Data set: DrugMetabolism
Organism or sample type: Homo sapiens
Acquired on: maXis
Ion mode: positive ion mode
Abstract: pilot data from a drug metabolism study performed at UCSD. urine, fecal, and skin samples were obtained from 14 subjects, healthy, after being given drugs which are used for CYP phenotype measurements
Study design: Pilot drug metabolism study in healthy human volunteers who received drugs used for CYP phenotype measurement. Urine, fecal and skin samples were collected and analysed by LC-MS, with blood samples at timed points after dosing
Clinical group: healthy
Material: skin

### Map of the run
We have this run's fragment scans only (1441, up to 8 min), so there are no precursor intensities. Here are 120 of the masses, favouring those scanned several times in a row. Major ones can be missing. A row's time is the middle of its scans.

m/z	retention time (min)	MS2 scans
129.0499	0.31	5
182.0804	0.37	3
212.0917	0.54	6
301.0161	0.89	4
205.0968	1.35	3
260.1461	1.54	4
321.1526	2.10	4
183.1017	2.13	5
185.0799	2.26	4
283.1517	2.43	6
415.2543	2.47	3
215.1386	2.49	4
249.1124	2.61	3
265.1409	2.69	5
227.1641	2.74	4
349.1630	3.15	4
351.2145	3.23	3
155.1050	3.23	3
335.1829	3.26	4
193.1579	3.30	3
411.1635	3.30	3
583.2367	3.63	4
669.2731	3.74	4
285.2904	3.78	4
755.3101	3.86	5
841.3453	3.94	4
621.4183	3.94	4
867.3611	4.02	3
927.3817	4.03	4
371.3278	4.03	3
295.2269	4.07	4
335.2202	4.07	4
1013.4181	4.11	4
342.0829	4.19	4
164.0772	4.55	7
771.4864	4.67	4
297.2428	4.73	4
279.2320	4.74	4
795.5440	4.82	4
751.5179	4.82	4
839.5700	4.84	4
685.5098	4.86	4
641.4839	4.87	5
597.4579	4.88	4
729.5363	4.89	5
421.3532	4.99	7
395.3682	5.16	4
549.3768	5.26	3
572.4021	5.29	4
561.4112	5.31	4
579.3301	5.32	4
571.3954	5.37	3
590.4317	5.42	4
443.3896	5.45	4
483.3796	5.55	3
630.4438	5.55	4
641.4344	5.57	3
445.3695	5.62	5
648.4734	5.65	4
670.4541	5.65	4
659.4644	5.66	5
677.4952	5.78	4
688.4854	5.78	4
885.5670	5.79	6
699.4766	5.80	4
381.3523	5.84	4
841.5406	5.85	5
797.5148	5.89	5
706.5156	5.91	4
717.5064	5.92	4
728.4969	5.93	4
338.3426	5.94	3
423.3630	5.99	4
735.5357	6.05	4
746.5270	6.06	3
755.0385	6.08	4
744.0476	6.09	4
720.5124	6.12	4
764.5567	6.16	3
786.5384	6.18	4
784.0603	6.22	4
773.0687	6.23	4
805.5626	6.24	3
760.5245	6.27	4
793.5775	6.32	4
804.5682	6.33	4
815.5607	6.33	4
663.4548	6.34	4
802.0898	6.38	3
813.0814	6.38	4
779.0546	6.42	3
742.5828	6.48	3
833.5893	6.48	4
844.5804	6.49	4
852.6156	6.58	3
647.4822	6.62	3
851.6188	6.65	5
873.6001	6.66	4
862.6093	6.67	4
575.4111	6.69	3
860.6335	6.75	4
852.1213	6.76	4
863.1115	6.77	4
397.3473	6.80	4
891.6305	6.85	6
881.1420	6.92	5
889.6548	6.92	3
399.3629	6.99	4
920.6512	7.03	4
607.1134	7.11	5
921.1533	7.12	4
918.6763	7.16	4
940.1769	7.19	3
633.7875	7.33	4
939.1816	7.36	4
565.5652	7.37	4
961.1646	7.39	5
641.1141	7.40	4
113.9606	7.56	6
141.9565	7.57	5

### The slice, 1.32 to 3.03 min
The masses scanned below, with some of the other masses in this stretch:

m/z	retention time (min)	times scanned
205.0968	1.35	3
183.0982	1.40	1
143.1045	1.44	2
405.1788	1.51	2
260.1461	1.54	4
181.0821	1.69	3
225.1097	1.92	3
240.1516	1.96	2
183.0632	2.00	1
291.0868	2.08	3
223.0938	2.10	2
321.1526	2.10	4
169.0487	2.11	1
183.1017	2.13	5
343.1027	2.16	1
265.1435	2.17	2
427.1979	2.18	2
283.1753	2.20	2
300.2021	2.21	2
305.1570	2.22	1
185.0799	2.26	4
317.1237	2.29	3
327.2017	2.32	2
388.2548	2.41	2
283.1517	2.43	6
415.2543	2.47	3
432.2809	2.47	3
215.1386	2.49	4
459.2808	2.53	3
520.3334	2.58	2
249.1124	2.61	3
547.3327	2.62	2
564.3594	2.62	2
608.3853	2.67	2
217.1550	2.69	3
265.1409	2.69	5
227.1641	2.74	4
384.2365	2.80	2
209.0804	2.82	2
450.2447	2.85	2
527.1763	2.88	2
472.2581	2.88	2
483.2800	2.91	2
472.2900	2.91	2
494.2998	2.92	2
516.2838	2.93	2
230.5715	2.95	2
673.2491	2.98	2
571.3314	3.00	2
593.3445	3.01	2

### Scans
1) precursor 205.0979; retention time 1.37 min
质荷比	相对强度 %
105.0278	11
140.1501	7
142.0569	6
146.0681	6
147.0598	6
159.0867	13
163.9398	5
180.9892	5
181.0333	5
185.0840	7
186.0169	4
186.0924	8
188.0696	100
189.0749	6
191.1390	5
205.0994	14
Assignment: Ion formula probably C11H13N2O2+.
Fragment ions: 188.0696: C11H10NO2+

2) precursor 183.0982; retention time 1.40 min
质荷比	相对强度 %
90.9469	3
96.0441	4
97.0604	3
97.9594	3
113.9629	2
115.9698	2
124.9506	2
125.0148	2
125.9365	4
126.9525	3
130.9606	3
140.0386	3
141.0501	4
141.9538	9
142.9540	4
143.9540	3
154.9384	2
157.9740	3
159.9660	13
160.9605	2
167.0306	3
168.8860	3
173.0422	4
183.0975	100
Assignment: Likely inorganic or metal-containing ion. This scan alone may not settle the call.

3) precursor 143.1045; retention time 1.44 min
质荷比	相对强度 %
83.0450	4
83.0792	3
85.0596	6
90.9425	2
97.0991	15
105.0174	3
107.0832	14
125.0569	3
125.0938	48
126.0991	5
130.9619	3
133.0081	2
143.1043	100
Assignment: Ion formula probably C6H16NaO2+. This ion alone may not settle the call.
Fragment ions: 143.1043: C6H16NaO2+ precursor | 125.0938: C6H14NaO+ | 83.0450: C3H8NaO+

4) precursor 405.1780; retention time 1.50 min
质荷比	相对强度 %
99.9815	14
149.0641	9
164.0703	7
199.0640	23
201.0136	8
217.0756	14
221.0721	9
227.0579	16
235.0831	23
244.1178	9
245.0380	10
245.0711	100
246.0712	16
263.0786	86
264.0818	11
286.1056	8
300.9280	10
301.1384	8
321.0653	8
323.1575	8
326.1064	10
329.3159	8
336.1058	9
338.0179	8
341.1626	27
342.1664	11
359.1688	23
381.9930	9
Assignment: Ion formula probably C24H25N2O4+. This scan alone may not settle the call.
Fragment ions: 341.1626: C23H21N2O+ | 286.1056: C16H16NO4+ | 263.0786: C16H11N2O2+ | 245.0711: C16H9N2O+ | 221.0721: C14H9N2O+ | 217.0756: C15H9N2+ | 164.0703: C9H10NO2+

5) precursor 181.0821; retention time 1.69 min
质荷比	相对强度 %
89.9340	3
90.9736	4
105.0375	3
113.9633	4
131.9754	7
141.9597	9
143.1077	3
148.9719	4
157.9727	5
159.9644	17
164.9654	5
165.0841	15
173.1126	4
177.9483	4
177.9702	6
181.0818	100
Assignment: Likely inorganic or metal-containing ion. This scan alone may not settle the call.

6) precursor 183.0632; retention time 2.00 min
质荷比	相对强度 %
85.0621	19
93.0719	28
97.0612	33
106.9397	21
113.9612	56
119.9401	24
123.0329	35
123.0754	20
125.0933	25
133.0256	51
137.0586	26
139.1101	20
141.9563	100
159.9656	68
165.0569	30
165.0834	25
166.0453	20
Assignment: Ion formula probably C9H11O4+. This scan alone may not settle the call.

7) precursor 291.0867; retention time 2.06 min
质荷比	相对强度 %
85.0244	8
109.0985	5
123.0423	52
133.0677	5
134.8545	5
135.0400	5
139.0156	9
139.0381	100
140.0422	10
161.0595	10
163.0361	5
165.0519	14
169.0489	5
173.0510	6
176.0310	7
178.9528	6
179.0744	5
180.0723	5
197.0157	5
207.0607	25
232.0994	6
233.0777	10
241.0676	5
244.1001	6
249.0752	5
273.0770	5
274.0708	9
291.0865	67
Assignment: [M+H]+ of C15H14O6; a weak lead is epicatechin, Oc1cc(O)c2c(c1)OC(c1ccc(O)c(O)c1)C(O)C2 or something close to it. This scan alone may not settle the call.
Candidates for C15H14O6 [M+H]+, with the chance of each: epicatechin, Oc1cc(O)c2c(c1)OC(c1ccc(O)c(O)c1)C(O)C2: 25% | 3`,4,4`,5,7-Pentahydroxyflavan, Oc1cc(O)c2c(c1)OC(c1ccc(O)c(O)c1)CC2O: 4% | none of these: 71%
Fragment ions: 291.0865: C15H15O6+ precursor | 273.0770: C15H13O5+ | 249.0752: C13H13O5+ | 241.0676: C11H13O6+ | 233.0777: C13H13O4+ | 169.0489: C8H9O4+ | 161.0595: C10H9O2+ | 139.0381: C7H7O3+ | 123.0423: C7H7O2+

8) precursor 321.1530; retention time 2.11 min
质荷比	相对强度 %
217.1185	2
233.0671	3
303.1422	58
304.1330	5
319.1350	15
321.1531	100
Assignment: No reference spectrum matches. Tentative formulas, best first: C13H22N4NaO4+ 0.09. Neutral losses: H2O to 303.1422.

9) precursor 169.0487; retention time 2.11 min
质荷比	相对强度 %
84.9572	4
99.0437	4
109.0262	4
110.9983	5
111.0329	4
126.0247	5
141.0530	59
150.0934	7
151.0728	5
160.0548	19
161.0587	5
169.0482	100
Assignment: [M+H]+ of C8H8O4; best candidate, uncertain: 2,6-Dimethoxyquinone, COC1=CC(=O)C=C(OC)C1=O. This scan alone may not settle the call.
Candidates for C8H8O4 [M+H]+, with the chance of each: 2,6-Dimethoxyquinone, COC1=CC(=O)C=C(OC)C1=O: 68% | 2,5-Dimethoxy-1,4-benzoquinone, COC1=CC(=O)C(OC)=CC1=O: 7% | 3,5-dimethoxycyclohexa-3,5-diene-1,2-dione, COC1=CC(=O)C(=O)C(OC)=C1: 3% | 4,5-dimethoxycyclohexa-3,5-diene-1,2-dione, COC1=CC(=O)C(=O)C=C1OC: 3% | none of these: 19%
Fragment ions: 169.0482: C8H9O4+ precursor | 141.0530: C7H9O3+ | 109.0262: C6H5O2+ | 99.0437: C5H7O2+

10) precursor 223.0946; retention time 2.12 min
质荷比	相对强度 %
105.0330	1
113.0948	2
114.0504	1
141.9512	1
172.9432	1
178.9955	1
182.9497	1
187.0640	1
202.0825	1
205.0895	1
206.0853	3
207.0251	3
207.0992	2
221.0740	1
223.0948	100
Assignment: Ion formula probably C10H16NaO4+. This scan alone may not settle the call.

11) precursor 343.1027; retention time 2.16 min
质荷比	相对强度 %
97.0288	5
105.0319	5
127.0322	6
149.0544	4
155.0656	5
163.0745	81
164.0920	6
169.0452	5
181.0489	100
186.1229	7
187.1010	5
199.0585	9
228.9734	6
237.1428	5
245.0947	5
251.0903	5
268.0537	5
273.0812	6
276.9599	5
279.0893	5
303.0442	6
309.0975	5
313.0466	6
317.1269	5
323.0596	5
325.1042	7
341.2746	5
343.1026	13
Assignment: Ion C15H19O9+, likely [M+H-H2O]+ of C15H20O10; structure open. This scan alone may not settle the call.
Candidates for C15H20O10 [M+H-H2O]+, with the chance of each: COc1cc(C(=O)OCC2OC(O)C(O)C(O)C2O)cc(OC)c1O: 42% | Benzoic acid + 1O, 2MeO, O-Hex, COc1cc(C(=O)OC2OC(CO)C(O)C(O)C2O)cc(OC)c1O: 8% | COc1cc(C(=O)OC2C(O)OC(CO)C(O)C2O)cc(OC)c1O: 4% | COc1cc(C(=O)OCC(O)C(O)C(O)C(O)C=O)cc(OC)c1O (in silico): 3% | none of these: 43%
Fragment ions: 343.1026: C15H19O9+ precursor | 251.0903: C13H15O5+ | 199.0585: C9H11O5+ | 181.0489: C9H9O4+ | 163.0745: C10H11O2+ | 105.0319: C7H5O+ | 97.0288: C5H5O2+

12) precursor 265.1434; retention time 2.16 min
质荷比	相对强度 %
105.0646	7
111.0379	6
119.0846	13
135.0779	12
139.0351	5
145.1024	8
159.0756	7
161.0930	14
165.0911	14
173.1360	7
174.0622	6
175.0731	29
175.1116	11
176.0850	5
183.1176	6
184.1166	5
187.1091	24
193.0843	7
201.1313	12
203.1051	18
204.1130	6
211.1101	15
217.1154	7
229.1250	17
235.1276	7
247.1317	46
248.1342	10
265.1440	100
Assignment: Ion C15H21O4+, likely [M+H]+ of C15H20O4; structure open.
Fragment ions: 265.1440: C15H21O4+ precursor | 247.1317: C15H19O3+ | 211.1101: C15H15O+ | 203.1051: C13H15O2+ | 193.0843: C11H13O3+ | 187.1091: C13H15O+ | 183.1176: C14H15+ | 175.1116: C12H15O+ | 175.0731: C11H11O2+ | 165.0911: C10H13O2+ | 119.0846: C9H11+

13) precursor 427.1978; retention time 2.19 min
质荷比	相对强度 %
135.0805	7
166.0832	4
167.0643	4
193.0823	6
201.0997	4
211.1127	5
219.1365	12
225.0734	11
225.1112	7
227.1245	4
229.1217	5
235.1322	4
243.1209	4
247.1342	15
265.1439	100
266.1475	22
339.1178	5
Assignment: Ion C21H31O9+, likely [M+H]+ of C21H30O9; structure open. This scan alone may not settle the call.
Fragment ions: 339.1178: C20H19O5+ | 265.1439: C15H21O4+ | 247.1342: C15H19O3+ | 243.1209: C12H19O5+ | 235.1322: C14H19O3+ | 229.1217: C15H17O2+ | 227.1245: C12H19O4+ | 225.1112: C12H17O4+ | 225.0734: C11H13O5+ | 219.1365: C14H19O2+ | 211.1127: C15H15O+ | 135.0805: C9H11O+

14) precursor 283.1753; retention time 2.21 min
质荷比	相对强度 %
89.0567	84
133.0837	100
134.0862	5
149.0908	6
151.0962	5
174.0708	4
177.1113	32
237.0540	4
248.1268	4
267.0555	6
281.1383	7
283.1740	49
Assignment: [M+H]+ of C12H26O7; best candidate, uncertain: Hexaethylene glycol, OCCOCCOCCOCCOCCOCCO. This scan alone may not settle the call.
Candidates for C12H26O7 [M+H]+, with the chance of each: Hexaethylene glycol, OCCOCCOCCOCCOCCOCCO: 54% | CC(OCCOCCO)OC(C)OCCOCCO: 3% | none of these: 43%
Fragment ions: 283.1740: C12H27O7+ precursor | 177.1113: C8H17O4+ | 151.0962: C6H15O4+ | 133.0837: C6H13O3+

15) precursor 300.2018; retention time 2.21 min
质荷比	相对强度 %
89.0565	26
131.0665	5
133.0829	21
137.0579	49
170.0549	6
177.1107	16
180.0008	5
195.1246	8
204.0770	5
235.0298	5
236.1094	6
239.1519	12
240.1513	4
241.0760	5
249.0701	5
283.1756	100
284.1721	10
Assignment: Elutes with scan 14, and the two masses fit one molecule, C12H26O7, as [M+H]+ there and [M+NH4]+ here. So this ion is probably C12H30NO7+.
Fragment ions: 284.1721: C11H26NO7+ | 283.1756: C12H27O7+ | 137.0579: C8H9O2+

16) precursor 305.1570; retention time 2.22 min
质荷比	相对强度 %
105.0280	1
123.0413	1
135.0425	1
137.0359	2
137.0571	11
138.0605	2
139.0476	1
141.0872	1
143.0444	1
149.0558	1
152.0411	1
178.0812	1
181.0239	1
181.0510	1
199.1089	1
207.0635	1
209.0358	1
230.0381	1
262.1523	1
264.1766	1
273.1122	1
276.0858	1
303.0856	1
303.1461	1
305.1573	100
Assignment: Appears at about the same time as scan 14, and together they fit one molecule, C12H26O7, as [M+H]+ there and [M+Na]+ here. [M+Na]+ of C12H26O7; best candidate, uncertain: Hexaethylene glycol, OCCOCCOCCOCCOCCOCCO. This ion alone may not settle the call.
Fragment ions: 305.1573: C12H26NaO7+ precursor | 141.0872: C6H14NaO2+

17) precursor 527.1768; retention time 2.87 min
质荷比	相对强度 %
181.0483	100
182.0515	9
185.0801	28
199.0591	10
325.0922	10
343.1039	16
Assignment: [M+H]+ of C24H30O13; a weak lead is COc1cc(C(=O)OCC2OC(Oc3cc(OC)c(OC)c(OC)c3)C(O)C(O)C2O)cc(OC)c1O or something close to it.
Candidates for C24H30O13 [M+H]+, with the chance of each: COc1cc(C(=O)OCC2OC(Oc3cc(OC)c(OC)c(OC)c3)C(O)C(O)C2O)cc(OC)c1O: 12% | COc1cc(OC)c(OC2OC(COC(=O)c3cc(OC)c(O)c(OC)c3)C(O)C(O)C2O)c(OC)c1 (in silico): 4% | none of these: 84%
Fragment ions: 343.1039: C15H19O9+ | 325.0922: C15H17O8+ | 199.0591: C9H11O5+ | 185.0801: C9H13O4+ | 181.0483: C9H9O4+

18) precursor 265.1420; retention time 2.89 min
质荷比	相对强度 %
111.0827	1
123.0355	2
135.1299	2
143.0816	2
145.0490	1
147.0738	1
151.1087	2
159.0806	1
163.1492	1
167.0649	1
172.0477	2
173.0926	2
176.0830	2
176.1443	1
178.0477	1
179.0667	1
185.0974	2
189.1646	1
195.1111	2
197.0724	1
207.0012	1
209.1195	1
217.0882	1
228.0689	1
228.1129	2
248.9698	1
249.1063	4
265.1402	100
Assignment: The ion is C15H21O4+. This scan alone may not settle the call.

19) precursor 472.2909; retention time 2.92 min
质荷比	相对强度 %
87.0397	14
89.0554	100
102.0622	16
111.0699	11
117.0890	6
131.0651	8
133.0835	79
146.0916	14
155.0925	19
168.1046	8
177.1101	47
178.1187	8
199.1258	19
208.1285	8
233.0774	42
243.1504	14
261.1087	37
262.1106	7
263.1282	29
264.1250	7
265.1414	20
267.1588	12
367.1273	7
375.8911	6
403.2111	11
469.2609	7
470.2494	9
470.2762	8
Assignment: Ion formula probably C24H42NO8+. Much of the strong signal is not assigned to this ion.

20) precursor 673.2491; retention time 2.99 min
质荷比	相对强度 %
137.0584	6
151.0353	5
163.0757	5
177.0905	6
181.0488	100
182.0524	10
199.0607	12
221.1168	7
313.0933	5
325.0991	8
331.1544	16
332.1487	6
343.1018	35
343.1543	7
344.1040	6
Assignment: Ion C34H41O14+, likely [M+H]+ of C34H40O14; structure open. Class: Tannins.
Fragment ions: 343.1543: C20H23O5+ | 343.1018: C15H19O9+ | 331.1544: C19H23O5+ | 313.0933: C14H17O8+ | 221.1168: C13H17O3+ | 199.0607: C9H11O5+ | 181.0488: C9H9O4+ | 177.0905: C11H13O2+ | 163.0757: C10H11O2+ | 137.0584: C8H9O2+

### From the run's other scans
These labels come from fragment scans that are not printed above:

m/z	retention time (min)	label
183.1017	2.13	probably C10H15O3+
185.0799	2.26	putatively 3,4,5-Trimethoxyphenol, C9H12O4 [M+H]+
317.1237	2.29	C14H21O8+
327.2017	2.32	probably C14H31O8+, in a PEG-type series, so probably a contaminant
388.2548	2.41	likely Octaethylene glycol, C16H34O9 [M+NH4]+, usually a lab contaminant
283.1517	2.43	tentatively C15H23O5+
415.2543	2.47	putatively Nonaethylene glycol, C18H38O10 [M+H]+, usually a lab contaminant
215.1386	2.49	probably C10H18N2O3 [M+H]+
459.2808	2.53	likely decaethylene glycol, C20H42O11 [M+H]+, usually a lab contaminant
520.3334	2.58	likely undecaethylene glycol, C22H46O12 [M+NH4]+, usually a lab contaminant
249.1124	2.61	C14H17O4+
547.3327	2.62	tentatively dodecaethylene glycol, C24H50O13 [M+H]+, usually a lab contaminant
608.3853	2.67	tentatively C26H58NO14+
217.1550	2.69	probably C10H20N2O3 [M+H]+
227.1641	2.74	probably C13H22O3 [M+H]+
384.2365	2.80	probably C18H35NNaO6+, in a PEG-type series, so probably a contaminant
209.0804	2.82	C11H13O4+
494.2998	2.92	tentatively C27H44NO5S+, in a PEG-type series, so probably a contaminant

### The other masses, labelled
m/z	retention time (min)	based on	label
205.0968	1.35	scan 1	tentatively C11H13N2O2+
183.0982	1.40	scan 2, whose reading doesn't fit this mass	no label
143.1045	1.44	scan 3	tentatively C6H16NaO2+
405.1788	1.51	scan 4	tentatively C24H25N2O4+
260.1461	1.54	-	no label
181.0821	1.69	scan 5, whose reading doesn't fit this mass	no label
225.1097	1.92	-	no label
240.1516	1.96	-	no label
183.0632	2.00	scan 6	tentatively C9H11O4+
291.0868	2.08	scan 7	tentatively epicatechin or an isomer, C15H14O6 [M+H]+
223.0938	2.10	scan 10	tentatively C10H16NaO4+
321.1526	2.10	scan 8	no label
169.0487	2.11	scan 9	tentatively 2,6-Dimethoxyquinone, C8H8O4 [M+H]+
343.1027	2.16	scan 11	probably C15H20O10 [M+H-H2O]+
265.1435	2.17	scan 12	probably C15H20O4 [M+H]+
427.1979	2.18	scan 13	probably C21H30O9 [M+H]+
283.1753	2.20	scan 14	tentatively Hexaethylene glycol, C12H26O7 [M+H]+, usually a lab contaminant
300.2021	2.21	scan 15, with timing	probably [M+NH4]+ of the molecule that gives 283.1753 (tentatively Hexaethylene glycol), usually a lab contaminant
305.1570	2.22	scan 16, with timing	probably [M+Na]+ of the molecule that gives 283.1753 (tentatively Hexaethylene glycol), usually a lab contaminant
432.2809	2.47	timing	probably [M+NH4]+ of the molecule that gives 415.2543 (putatively Nonaethylene glycol), usually a lab contaminant
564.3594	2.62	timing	probably [M+NH4]+ of the molecule that gives 547.3327 (tentatively dodecaethylene glycol), usually a lab contaminant
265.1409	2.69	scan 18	probably C15H21O4+
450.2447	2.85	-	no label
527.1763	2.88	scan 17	tentatively COc1cc(C(=O)OCC2OC(Oc3cc(OC)c(OC)c(OC)c3)C(O)C(O)C2O)cc(OC)c1O or an isomer, C24H30O13 [M+H]+
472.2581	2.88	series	probably an ethoxylated polymer, one of a series 44.026 Da apart in neutral mass
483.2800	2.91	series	probably an ethoxylated polymer, one of a series 44.026 Da apart in neutral mass
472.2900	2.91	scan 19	tentatively C24H42NO8+ (the spectrum may be mixed), in a PEG-type series, so probably a contaminant
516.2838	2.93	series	probably an ethoxylated polymer, one of a series 44.026 Da apart in neutral mass
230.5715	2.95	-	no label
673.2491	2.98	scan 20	probably C34H40O14 [M+H]+
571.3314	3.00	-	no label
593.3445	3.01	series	probably an ethoxylated polymer, one of a series 44.026 Da apart in neutral mass

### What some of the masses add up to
- At 2.20 min, 3 masses probably come from one molecule, tentatively Hexaethylene glycol (C12H26O7), usually a lab contaminant: 283.1753 [M+H]+, 305.1570 [M+Na]+ and 300.2021 [M+NH4]+.
- At 2.47 min, 2 masses probably come from one molecule, putatively Nonaethylene glycol (C18H38O10), usually a lab contaminant: 415.2543 [M+H]+ and 432.2809 [M+NH4]+.
- At 2.62 min, 2 masses probably come from one molecule, tentatively dodecaethylene glycol (C24H50O13), usually a lab contaminant: 547.3327 [M+H]+ and 564.3594 [M+NH4]+.